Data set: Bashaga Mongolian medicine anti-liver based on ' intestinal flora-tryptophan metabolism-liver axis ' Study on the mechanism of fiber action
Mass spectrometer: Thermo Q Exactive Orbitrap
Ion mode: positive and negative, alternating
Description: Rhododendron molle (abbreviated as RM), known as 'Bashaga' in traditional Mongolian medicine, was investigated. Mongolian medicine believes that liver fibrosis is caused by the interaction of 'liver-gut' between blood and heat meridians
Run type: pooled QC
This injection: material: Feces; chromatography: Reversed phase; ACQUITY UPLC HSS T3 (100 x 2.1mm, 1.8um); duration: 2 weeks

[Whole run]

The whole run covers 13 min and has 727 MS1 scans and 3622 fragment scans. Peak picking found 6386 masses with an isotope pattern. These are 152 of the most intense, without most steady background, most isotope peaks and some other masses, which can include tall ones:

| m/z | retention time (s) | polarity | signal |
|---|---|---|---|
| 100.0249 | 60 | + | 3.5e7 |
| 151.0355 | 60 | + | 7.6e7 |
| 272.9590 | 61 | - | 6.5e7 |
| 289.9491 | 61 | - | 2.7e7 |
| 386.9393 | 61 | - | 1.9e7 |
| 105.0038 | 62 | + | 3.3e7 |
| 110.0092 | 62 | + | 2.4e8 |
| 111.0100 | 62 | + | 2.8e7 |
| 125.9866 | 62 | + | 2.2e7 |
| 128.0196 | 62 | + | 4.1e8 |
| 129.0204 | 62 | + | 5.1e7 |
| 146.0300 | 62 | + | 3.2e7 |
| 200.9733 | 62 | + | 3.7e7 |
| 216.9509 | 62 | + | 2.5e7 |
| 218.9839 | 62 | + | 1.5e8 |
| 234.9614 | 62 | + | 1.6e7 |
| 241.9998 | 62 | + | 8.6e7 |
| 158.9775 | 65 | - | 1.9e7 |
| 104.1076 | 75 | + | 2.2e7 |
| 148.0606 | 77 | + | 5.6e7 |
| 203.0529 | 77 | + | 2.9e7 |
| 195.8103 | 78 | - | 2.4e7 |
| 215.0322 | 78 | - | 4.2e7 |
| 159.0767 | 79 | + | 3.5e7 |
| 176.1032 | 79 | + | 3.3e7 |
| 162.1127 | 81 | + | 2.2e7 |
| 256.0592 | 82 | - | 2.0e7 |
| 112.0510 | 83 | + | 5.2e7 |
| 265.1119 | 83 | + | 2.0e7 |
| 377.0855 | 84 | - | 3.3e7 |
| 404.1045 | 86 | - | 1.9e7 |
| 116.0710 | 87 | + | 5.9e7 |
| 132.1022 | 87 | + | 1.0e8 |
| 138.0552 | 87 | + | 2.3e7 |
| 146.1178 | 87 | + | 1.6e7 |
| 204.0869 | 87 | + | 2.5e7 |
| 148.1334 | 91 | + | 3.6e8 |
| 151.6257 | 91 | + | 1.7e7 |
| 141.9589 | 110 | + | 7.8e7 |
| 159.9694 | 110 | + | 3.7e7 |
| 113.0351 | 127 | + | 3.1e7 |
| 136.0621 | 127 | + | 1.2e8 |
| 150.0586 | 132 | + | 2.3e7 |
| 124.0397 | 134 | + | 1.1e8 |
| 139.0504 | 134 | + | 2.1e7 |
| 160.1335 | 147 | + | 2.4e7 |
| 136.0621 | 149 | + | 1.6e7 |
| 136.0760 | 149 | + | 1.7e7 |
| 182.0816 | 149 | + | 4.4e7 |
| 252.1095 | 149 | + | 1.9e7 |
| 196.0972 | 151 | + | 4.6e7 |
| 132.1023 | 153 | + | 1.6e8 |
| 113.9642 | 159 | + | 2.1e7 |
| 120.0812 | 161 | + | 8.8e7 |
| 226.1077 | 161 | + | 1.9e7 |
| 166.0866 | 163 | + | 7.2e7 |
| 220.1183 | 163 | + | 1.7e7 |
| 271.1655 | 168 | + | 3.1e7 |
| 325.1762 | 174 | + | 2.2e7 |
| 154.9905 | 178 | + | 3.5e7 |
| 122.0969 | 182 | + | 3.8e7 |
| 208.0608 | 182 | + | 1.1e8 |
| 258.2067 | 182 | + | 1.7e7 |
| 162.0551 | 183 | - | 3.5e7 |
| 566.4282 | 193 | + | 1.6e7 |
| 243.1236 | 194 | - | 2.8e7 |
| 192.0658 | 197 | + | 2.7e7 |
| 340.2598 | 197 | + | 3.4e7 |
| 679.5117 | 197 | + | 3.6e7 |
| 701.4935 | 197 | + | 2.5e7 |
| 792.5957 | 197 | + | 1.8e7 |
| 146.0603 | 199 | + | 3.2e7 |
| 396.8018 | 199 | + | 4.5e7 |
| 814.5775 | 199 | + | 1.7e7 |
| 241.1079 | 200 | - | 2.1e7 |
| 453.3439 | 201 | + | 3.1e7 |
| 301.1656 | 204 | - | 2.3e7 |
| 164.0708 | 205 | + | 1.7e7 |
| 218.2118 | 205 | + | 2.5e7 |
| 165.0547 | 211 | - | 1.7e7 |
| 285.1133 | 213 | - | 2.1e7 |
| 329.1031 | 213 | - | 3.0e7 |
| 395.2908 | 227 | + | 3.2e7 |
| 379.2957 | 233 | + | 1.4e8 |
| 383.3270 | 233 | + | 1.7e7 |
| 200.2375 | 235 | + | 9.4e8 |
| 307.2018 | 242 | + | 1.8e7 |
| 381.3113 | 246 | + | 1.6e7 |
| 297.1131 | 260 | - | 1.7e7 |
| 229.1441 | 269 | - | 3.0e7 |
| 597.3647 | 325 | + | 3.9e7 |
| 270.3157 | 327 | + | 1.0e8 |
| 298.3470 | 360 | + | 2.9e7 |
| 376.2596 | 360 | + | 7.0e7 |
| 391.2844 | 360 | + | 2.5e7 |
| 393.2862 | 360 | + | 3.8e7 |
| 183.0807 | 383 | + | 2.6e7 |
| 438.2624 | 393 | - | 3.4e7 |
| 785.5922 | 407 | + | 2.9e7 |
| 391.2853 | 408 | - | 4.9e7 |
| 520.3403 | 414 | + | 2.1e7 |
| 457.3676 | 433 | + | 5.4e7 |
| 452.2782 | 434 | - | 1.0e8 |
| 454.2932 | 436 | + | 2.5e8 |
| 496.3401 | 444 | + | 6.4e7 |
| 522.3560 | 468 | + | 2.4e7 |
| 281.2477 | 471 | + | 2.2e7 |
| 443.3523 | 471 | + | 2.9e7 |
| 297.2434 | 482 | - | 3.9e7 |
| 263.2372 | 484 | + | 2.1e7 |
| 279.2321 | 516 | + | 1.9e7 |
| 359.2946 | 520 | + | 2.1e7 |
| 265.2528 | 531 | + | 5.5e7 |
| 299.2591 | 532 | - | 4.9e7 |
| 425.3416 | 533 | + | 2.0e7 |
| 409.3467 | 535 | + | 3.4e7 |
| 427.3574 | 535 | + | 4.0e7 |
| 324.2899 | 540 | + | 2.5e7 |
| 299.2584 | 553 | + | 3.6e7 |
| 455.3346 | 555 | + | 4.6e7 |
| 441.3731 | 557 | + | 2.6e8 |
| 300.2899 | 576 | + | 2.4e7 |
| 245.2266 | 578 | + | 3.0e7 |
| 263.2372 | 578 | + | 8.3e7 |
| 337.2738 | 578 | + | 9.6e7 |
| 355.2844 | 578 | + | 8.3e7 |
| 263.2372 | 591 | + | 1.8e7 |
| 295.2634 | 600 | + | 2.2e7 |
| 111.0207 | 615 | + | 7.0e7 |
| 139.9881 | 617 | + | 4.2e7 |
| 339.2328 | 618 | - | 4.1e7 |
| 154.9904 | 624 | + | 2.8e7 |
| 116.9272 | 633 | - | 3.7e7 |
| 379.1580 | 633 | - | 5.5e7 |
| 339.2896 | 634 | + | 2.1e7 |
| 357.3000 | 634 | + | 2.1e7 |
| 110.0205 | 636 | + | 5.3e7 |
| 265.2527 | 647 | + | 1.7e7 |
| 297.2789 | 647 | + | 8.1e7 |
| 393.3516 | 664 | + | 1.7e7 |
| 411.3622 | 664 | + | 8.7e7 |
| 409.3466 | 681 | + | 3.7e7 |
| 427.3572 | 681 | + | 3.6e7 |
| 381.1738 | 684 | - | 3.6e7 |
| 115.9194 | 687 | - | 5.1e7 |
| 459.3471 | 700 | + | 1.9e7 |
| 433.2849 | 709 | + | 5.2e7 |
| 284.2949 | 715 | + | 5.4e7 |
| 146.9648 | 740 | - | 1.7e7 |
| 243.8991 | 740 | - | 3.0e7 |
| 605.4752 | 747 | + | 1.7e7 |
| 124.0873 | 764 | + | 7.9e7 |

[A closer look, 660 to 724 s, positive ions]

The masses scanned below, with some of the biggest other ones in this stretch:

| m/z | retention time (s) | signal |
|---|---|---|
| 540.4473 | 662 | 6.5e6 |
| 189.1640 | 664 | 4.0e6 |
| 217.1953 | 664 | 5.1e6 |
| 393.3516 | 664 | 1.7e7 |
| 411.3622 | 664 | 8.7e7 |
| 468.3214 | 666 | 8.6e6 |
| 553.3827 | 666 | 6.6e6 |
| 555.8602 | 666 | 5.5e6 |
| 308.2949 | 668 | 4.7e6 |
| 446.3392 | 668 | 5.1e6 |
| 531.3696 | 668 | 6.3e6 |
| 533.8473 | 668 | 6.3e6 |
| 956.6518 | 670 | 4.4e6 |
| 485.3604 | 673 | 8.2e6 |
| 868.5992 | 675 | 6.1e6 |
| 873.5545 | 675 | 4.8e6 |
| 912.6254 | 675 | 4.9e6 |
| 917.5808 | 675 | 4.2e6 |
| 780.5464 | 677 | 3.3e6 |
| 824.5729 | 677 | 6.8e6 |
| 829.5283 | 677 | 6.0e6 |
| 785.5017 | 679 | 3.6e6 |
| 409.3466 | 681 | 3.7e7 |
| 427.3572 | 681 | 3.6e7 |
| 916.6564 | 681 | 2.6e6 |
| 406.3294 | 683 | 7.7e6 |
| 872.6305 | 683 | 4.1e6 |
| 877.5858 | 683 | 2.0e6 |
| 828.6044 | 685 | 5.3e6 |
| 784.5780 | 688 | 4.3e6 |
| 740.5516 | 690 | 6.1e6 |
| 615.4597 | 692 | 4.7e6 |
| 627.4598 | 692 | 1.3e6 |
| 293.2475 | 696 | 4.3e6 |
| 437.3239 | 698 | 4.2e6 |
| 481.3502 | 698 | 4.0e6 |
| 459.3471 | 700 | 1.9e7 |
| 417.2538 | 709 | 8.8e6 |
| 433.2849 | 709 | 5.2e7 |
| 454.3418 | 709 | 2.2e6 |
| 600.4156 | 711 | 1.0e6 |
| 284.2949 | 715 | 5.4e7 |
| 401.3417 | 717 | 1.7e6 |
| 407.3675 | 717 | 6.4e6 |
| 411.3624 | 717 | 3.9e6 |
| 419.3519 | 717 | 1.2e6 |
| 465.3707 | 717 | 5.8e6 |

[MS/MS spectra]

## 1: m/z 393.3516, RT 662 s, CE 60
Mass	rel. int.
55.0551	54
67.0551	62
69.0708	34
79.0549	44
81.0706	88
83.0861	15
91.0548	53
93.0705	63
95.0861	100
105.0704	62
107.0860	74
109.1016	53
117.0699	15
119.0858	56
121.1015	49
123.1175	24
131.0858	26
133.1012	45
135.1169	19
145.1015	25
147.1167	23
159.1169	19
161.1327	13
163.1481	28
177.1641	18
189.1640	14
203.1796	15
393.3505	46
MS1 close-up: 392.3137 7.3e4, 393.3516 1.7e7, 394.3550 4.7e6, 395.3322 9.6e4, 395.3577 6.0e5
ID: Tentative composition C29H45+. (p = 0.74).
Fragment ions: 55.0551 = C4H7+ | 67.0551 = C5H7+ | 69.0708 = C5H9+ | 79.0549 = C6H7+ | 81.0706 = C6H9+ | 83.0861 = C6H11+ | 91.0548 = C7H7+ | 93.0705 = C7H9+ | 95.0861 = C7H11+ | 105.0704 = C8H9+ | 107.0860 = C8H11+ | 109.1016 = C8H13+ | 117.0699 = C9H9+ | 119.0858 = C9H11+ | 121.1015 = C9H13+ | 123.1175 = C9H15+ | 131.0858 = C10H11+ | 133.1012 = C10H13+ | 135.1169 = C10H15+ | 145.1015 = C11H13+ | 147.1167 = C11H15+ | 159.1169 = C12H15+ | 161.1327 = C12H17+ | 163.1481 = C12H19+ | 177.1641 = C13H21+ | 189.1640 = C14H21+ | 203.1796 = C15H23+ | 393.3505 = precursor

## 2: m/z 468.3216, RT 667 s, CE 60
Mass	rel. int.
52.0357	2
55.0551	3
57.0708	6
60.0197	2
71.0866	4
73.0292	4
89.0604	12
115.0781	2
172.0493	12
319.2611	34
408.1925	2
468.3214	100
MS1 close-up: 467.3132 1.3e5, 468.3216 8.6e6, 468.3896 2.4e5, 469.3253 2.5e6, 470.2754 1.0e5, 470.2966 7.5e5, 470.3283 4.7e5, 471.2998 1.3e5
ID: Low-mass fragments fit 89.0604 C4H9O2+, 73.0292 C3H5O2+. Possible markers: 89.0604 (polyethylene glycol unit). No formula scored well. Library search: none.

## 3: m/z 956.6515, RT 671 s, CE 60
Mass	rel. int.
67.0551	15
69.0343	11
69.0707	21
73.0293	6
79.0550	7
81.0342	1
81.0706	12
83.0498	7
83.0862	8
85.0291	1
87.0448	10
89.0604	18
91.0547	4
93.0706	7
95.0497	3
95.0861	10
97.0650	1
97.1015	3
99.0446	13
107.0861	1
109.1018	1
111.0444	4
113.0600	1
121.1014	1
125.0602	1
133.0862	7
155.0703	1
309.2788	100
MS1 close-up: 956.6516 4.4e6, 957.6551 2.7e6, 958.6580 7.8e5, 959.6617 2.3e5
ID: Tentative composition C48H94NO17+.

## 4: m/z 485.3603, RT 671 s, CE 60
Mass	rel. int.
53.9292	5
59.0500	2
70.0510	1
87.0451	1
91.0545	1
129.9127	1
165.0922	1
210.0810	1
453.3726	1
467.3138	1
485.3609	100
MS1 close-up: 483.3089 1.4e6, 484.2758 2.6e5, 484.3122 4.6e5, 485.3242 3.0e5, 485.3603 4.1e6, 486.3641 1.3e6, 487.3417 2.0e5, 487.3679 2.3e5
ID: Low-mass fragments fit 165.0922 C10H13O2+, 91.0545 C7H7+, 87.0451 C4H7O2+. Possible markers: 91.0545 (benzyl or tropylium). No formula scored well. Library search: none.

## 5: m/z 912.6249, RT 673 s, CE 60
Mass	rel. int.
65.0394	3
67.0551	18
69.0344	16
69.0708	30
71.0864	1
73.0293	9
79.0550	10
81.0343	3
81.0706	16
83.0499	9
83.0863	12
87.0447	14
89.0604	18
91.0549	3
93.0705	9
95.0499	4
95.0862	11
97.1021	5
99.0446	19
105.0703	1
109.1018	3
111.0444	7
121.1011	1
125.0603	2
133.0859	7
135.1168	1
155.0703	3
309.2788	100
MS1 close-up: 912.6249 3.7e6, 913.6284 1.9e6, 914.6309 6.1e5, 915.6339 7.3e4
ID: Likely formula C46H86O16 ([M+NH4]+, ion C46H90NO16+). (p = 0.78).
Fragment ions: 67.0551 = C5H7+ | 69.0344 = C4H5O+ | 69.0708 = C5H9+ | 73.0293 = C3H5O2+ | 79.0550 = C6H7+ | 81.0706 = C6H9+ | 83.0499 = C5H7O+ | 83.0863 = C6H11+ | 87.0447 = C4H7O2+ | 89.0604 = C4H9O2+ | 93.0705 = C7H9+ | 95.0862 = C7H11+ | 97.1021 = C7H13+ | 99.0446 = C5H7O2+ | 111.0444 = C6H7O2+ | 133.0859 = C6H13O3+

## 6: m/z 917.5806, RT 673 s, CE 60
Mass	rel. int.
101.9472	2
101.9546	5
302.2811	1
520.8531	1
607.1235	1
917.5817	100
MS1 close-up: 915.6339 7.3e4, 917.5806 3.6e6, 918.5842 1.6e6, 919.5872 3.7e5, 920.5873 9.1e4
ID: Comes out with scan 5, and the two masses fit one molecule, C46H86O16, as [M+NH4]+ there and [M+Na]+ here. So this ion is probably C46H86NaO16+.

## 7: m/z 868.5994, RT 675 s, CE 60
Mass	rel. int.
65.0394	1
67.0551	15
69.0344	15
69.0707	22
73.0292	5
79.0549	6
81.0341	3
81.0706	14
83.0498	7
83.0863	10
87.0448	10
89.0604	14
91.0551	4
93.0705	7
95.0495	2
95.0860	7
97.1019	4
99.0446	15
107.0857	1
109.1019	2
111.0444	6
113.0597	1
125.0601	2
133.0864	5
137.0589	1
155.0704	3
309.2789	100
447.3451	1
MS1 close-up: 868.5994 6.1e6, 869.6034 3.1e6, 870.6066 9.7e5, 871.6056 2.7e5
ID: Tentative composition C44H86NO15+. (p = 0.64).
Fragment ions: 67.0551 = C5H7+ | 69.0344 = C4H5O+ | 69.0707 = C5H9+ | 73.0292 = C3H5O2+ | 79.0549 = C6H7+ | 81.0706 = C6H9+ | 83.0498 = C5H7O+ | 83.0863 = C6H11+ | 87.0448 = C4H7O2+ | 89.0604 = C4H9O2+ | 91.0551 = C7H7+ | 93.0705 = C7H9+ | 95.0860 = C7H11+ | 97.1019 = C7H13+ | 99.0446 = C5H7O2+ | 111.0444 = C6H7O2+ | 133.0864 = C6H13O3+

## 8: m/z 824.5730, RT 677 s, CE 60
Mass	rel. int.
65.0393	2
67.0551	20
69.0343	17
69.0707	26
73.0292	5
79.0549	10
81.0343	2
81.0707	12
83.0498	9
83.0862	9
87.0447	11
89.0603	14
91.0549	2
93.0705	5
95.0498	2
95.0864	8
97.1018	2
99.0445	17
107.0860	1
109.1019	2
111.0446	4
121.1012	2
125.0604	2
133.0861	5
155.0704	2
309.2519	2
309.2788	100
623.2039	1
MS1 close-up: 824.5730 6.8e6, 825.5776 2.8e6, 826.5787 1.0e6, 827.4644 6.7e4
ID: Likely formula C42H78O14 ([M+NH4]+, ion C42H82NO14+). (p = 0.77).
Fragment ions: 67.0551 = C5H7+ | 69.0343 = C4H5O+ | 69.0707 = C5H9+ | 73.0292 = C3H5O2+ | 79.0549 = C6H7+ | 81.0707 = C6H9+ | 83.0498 = C5H7O+ | 83.0862 = C6H11+ | 87.0447 = C4H7O2+ | 89.0603 = C4H9O2+ | 93.0705 = C7H9+ | 95.0864 = C7H11+ | 99.0445 = C5H7O2+ | 111.0446 = C6H7O2+ | 133.0861 = C6H13O3+

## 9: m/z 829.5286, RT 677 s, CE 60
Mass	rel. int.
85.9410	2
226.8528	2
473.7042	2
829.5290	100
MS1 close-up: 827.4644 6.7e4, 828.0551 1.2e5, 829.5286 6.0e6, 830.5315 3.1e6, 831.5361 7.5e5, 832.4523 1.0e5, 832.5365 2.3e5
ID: Comes out with scan 8, and the two masses fit one molecule, C42H78O14, as [M+NH4]+ there and [M+Na]+ here. The ion is then C42H78NaO14+.

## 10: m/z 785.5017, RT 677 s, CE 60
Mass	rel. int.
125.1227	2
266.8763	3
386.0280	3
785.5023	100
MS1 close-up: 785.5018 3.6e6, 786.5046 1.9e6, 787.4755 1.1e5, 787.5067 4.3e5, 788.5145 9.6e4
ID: Tentative composition C40H74NaO13+. This ion alone may not settle the call.

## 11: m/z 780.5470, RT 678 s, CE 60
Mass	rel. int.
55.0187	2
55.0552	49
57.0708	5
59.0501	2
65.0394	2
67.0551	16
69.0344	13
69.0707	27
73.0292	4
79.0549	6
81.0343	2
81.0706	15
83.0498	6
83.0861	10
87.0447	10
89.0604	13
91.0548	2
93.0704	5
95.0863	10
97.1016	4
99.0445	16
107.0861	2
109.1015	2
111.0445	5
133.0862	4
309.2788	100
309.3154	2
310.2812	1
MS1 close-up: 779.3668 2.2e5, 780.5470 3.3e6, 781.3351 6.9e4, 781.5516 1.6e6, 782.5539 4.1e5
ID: Likely formula C40H74O13 ([M+NH4]+, ion C40H78NO13+). (p = 0.79).
Fragment ions: 55.0552 = C4H7+ | 57.0708 = C4H9+ | 67.0551 = C5H7+ | 69.0344 = C4H5O+ | 69.0707 = C5H9+ | 73.0292 = C3H5O2+ | 79.0549 = C6H7+ | 81.0706 = C6H9+ | 83.0498 = C5H7O+ | 83.0861 = C6H11+ | 87.0447 = C4H7O2+ | 89.0604 = C4H9O2+ | 93.0704 = C7H9+ | 95.0863 = C7H11+ | 99.0445 = C5H7O2+ | 111.0445 = C6H7O2+ | 133.0862 = C6H13O3+

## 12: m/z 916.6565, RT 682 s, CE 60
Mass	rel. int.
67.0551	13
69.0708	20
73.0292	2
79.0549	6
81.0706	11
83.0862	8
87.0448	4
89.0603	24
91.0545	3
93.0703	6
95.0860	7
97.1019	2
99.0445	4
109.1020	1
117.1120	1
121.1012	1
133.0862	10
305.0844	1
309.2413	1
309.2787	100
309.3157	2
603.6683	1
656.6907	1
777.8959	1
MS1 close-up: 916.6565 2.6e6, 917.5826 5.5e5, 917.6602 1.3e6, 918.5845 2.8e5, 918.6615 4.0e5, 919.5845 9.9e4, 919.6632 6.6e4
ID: Tentative composition C46H94NO16+.

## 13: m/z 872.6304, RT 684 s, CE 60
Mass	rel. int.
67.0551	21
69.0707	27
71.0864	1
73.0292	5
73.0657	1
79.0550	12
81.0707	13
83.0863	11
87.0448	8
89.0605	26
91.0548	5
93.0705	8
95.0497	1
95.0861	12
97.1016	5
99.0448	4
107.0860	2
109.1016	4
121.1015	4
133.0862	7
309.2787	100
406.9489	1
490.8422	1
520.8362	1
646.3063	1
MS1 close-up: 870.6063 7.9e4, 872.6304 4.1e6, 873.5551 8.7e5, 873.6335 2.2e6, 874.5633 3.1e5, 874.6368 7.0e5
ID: Tentative composition C44H90NO15+. (p = 0.71).
Ranked candidates for C44H86O15 [M+NH4]+: 19% CCCCCCCCC=CCCCCCCCC(=O)OCCOCCOCCOCCOCCOCCOCCOCCOCCOCCOCCOCCOCCO (in silico) | 81% something else
Fragment ions: 67.0551 = C5H7+ | 69.0707 = C5H9+ | 73.0292 = C3H5O2+ | 79.0550 = C6H7+ | 81.0707 = C6H9+ | 83.0863 = C6H11+ | 87.0448 = C4H7O2+ | 89.0605 = C4H9O2+ | 91.0548 = C7H7+ | 93.0705 = C7H9+ | 95.0861 = C7H11+ | 97.1016 = C7H13+ | 99.0448 = C5H7O2+ | 109.1016 = C8H13+ | 133.0862 = C6H13O3+

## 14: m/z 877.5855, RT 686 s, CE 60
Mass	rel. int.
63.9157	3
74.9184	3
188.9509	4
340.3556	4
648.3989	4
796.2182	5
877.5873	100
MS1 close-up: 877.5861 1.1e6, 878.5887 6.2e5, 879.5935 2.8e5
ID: Tentative composition C44H86NaO15+. This ion alone may not settle the call.

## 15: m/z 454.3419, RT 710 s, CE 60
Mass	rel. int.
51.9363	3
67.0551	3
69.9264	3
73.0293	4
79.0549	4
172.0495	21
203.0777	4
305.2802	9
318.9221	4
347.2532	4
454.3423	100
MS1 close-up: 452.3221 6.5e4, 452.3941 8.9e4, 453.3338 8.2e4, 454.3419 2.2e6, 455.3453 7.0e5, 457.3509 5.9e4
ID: Low-mass fragments fit 79.0549 C6H7+, 73.0293 C3H5O2+, 67.0551 C5H7+. No formula scored well. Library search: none.

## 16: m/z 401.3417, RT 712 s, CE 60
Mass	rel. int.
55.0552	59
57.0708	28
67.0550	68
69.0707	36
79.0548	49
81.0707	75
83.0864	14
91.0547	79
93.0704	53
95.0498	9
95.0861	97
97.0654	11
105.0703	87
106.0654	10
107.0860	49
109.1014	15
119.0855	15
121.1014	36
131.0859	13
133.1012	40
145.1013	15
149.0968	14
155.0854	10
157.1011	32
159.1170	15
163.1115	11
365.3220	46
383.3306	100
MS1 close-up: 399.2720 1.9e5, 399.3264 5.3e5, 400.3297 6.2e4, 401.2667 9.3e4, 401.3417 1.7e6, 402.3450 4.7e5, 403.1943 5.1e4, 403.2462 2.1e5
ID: Ion formula C27H45O2+; adduct and structure open. (p = 1.00). Class: Steroids and steroid derivatives.
Ranked candidates for C27H44O2 [M+H]+: 20% alfacalcidol, C=C1C(=CC=C2CCCC3(C)C2CCC3C(C)CCCC(C)C)CC(O)CC1O | 9% Calcidiol, C=C1CCC(O)CC1=CC=C1CCCC2(C)C1CCC2C(C)CCCC(C)(C)O | 6% C=C1C(=CC=C2CCCC3(C)C2CCC3C(C)CCCC(C)(C)O)CCCC1O | 6% C=C1CC(O)C(O)CC1=CC=C1CCCC2(C)C1CCC2C(C)CCCC(C)C | 59% something else
Fragment ions: 55.0552 = C4H7+ | 57.0708 = C4H9+ | 67.0550 = C5H7+ | 69.0707 = C5H9+ | 79.0548 = C6H7+ | 81.0707 = C6H9+ | 83.0864 = C6H11+ | 91.0547 = C7H7+ | 93.0704 = C7H9+ | 95.0498 = C6H7O+ | 95.0861 = C7H11+ | 97.0654 = C6H9O+ | 105.0703 = C8H9+ | 107.0860 = C8H11+ | 109.1014 = C8H13+ | 119.0855 = C9H11+ | 121.1014 = C9H13+ | 131.0859 = C10H11+ | 133.1012 = C10H13+ | 145.1013 = C11H13+ | 149.0968 = C10H13O+ | 157.1011 = C12H13+ | 159.1170 = C12H15+ | 365.3220 = C27H41+

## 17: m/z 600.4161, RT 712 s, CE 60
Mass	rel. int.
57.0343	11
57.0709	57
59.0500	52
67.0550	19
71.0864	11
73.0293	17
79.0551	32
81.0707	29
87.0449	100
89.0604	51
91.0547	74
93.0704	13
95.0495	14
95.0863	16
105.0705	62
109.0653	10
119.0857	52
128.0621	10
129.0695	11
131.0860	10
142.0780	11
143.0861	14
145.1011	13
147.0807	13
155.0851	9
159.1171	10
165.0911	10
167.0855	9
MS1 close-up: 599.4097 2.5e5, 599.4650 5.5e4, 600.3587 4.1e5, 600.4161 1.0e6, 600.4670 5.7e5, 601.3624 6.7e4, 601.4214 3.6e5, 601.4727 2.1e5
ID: Low-mass fragments fit 143.0861 C11H11+, 131.0860 C10H11+, 119.0857 C9H11+, 109.0653 C7H9O+, 105.0705 C8H9+, 95.0863 C7H11+, 95.0495 C6H7O+, 93.0704 C7H9+, 91.0547 C7H7+, 89.0604 C4H9O2+, 87.0449 C4H7O2+, 81.0707 C6H9+, 79.0551 C6H7+, 73.0293 C3H5O2+, 71.0864 C5H11+, 67.0550 C5H7+, 57.0343 C3H5O+. Possible markers: 91.0547 (benzyl or tropylium), 89.0604 (polyethylene glycol unit). No formula scored well. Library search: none.

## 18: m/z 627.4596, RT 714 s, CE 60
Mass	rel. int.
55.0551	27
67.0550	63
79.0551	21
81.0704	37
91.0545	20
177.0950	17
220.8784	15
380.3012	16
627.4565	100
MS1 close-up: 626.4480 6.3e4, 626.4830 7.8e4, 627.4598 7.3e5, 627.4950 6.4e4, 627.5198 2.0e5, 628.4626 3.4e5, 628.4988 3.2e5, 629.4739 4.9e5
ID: Low-mass fragments fit 91.0545 C7H7+, 81.0704 C6H9+, 79.0551 C6H7+, 67.0550 C5H7+. Possible markers: 91.0545 (benzyl or tropylium). No formula scored well. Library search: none.

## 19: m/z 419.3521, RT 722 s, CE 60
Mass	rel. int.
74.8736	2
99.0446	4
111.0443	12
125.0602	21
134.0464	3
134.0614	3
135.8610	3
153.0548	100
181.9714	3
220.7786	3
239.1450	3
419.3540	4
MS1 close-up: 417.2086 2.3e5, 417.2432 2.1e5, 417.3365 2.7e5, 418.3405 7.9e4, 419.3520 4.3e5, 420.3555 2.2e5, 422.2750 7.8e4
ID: Likely formula C27H46O3 ([M+H]+, ion C27H47O3+). (p = 0.87).
Ranked candidates for C27H46O3 [M+H]+: 8% CCCCCCCCCCCCCCCCCCCCC1=CC(=O)C=C(OC)C1=O (in silico) | 4% COc1c(O)cc(O)cc1CCC(C)CCCC(C)CCCC(C)CCC=C(C)C | 88% something else
Fragment ions: 111.0443 = C6H7O2+ | 125.0602 = C7H9O2+ | 153.0548 = C8H9O3+ | 419.3540 = precursor

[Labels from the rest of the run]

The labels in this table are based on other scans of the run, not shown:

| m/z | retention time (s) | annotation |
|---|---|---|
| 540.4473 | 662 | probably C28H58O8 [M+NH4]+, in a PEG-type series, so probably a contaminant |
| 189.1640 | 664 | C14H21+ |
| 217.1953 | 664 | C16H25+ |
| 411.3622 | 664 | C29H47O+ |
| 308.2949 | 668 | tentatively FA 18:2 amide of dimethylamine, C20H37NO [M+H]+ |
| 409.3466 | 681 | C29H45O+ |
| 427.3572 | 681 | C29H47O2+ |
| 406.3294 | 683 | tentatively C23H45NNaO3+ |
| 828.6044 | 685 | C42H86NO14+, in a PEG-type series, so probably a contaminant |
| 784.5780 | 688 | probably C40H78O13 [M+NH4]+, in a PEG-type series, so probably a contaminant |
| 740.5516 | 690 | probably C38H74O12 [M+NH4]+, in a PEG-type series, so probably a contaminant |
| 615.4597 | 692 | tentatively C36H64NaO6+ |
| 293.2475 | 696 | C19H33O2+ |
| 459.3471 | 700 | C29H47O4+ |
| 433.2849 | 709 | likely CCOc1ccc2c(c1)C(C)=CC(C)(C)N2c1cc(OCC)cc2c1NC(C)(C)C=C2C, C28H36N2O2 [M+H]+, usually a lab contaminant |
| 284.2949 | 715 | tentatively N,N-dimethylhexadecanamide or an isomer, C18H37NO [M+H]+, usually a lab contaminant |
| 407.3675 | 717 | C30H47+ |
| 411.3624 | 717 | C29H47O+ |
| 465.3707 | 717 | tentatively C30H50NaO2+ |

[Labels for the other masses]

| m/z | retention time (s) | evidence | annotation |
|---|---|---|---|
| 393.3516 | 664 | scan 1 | tentatively C29H45+ |
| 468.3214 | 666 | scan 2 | no label |
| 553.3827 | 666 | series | probably an ethoxylated polymer, in a series 44.026 Da apart in neutral mass |
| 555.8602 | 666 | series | probably an ethoxylated polymer, in a series 44.026 Da apart in neutral mass |
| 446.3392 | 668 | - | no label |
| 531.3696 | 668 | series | probably an ethoxylated polymer, in a series 44.026 Da apart in neutral mass |
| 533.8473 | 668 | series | probably an ethoxylated polymer, in a series 44.026 Da apart in neutral mass |
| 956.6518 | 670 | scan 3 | tentatively C48H94NO17+ |
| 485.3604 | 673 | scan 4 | no label |
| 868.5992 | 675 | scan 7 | tentatively C44H86NO15+ |
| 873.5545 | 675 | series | probably an ethoxylated polymer, in a series 44.026 Da apart in neutral mass |
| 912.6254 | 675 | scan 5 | probably C46H86O16 [M+NH4]+ |
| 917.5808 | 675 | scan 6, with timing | probably [M+Na]+ of the molecule that gives 912.6254 (C46H86O16) |
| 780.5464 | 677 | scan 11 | probably C40H74O13 [M+NH4]+ |
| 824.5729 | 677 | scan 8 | probably C42H78O14 [M+NH4]+ |
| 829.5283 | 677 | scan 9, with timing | probably [M+Na]+ of the molecule that gives 824.5729 (C42H78O14) |
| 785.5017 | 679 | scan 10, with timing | probably [M+Na]+ of the molecule that gives 780.5464 (C40H74O13) |
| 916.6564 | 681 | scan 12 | tentatively C46H94NO16+, in a PEG-type series, so probably a contaminant |
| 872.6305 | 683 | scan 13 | tentatively C44H90NO15+, in a PEG-type series, so probably a contaminant |
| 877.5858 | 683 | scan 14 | tentatively C44H86NaO15+ |
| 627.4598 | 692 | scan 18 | no label |
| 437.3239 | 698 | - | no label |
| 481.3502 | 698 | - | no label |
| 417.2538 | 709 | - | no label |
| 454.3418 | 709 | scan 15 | no label |
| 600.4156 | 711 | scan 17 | no label |
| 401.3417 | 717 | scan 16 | C27H45O2+ |
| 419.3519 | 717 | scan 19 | probably C27H46O3 [M+H]+ |

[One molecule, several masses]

- At 675 s, 2 masses probably come from one molecule, C46H86O16: 912.6254 [M+NH4]+ and 917.5808 [M+Na]+.
- At 677 s, 2 masses probably come from one molecule, C42H78O14: 824.5729 [M+NH4]+ and 829.5283 [M+Na]+.
- At 677 s, 2 masses probably come from one molecule, C40H74O13: 780.5464 [M+NH4]+ and 785.5017 [M+Na]+.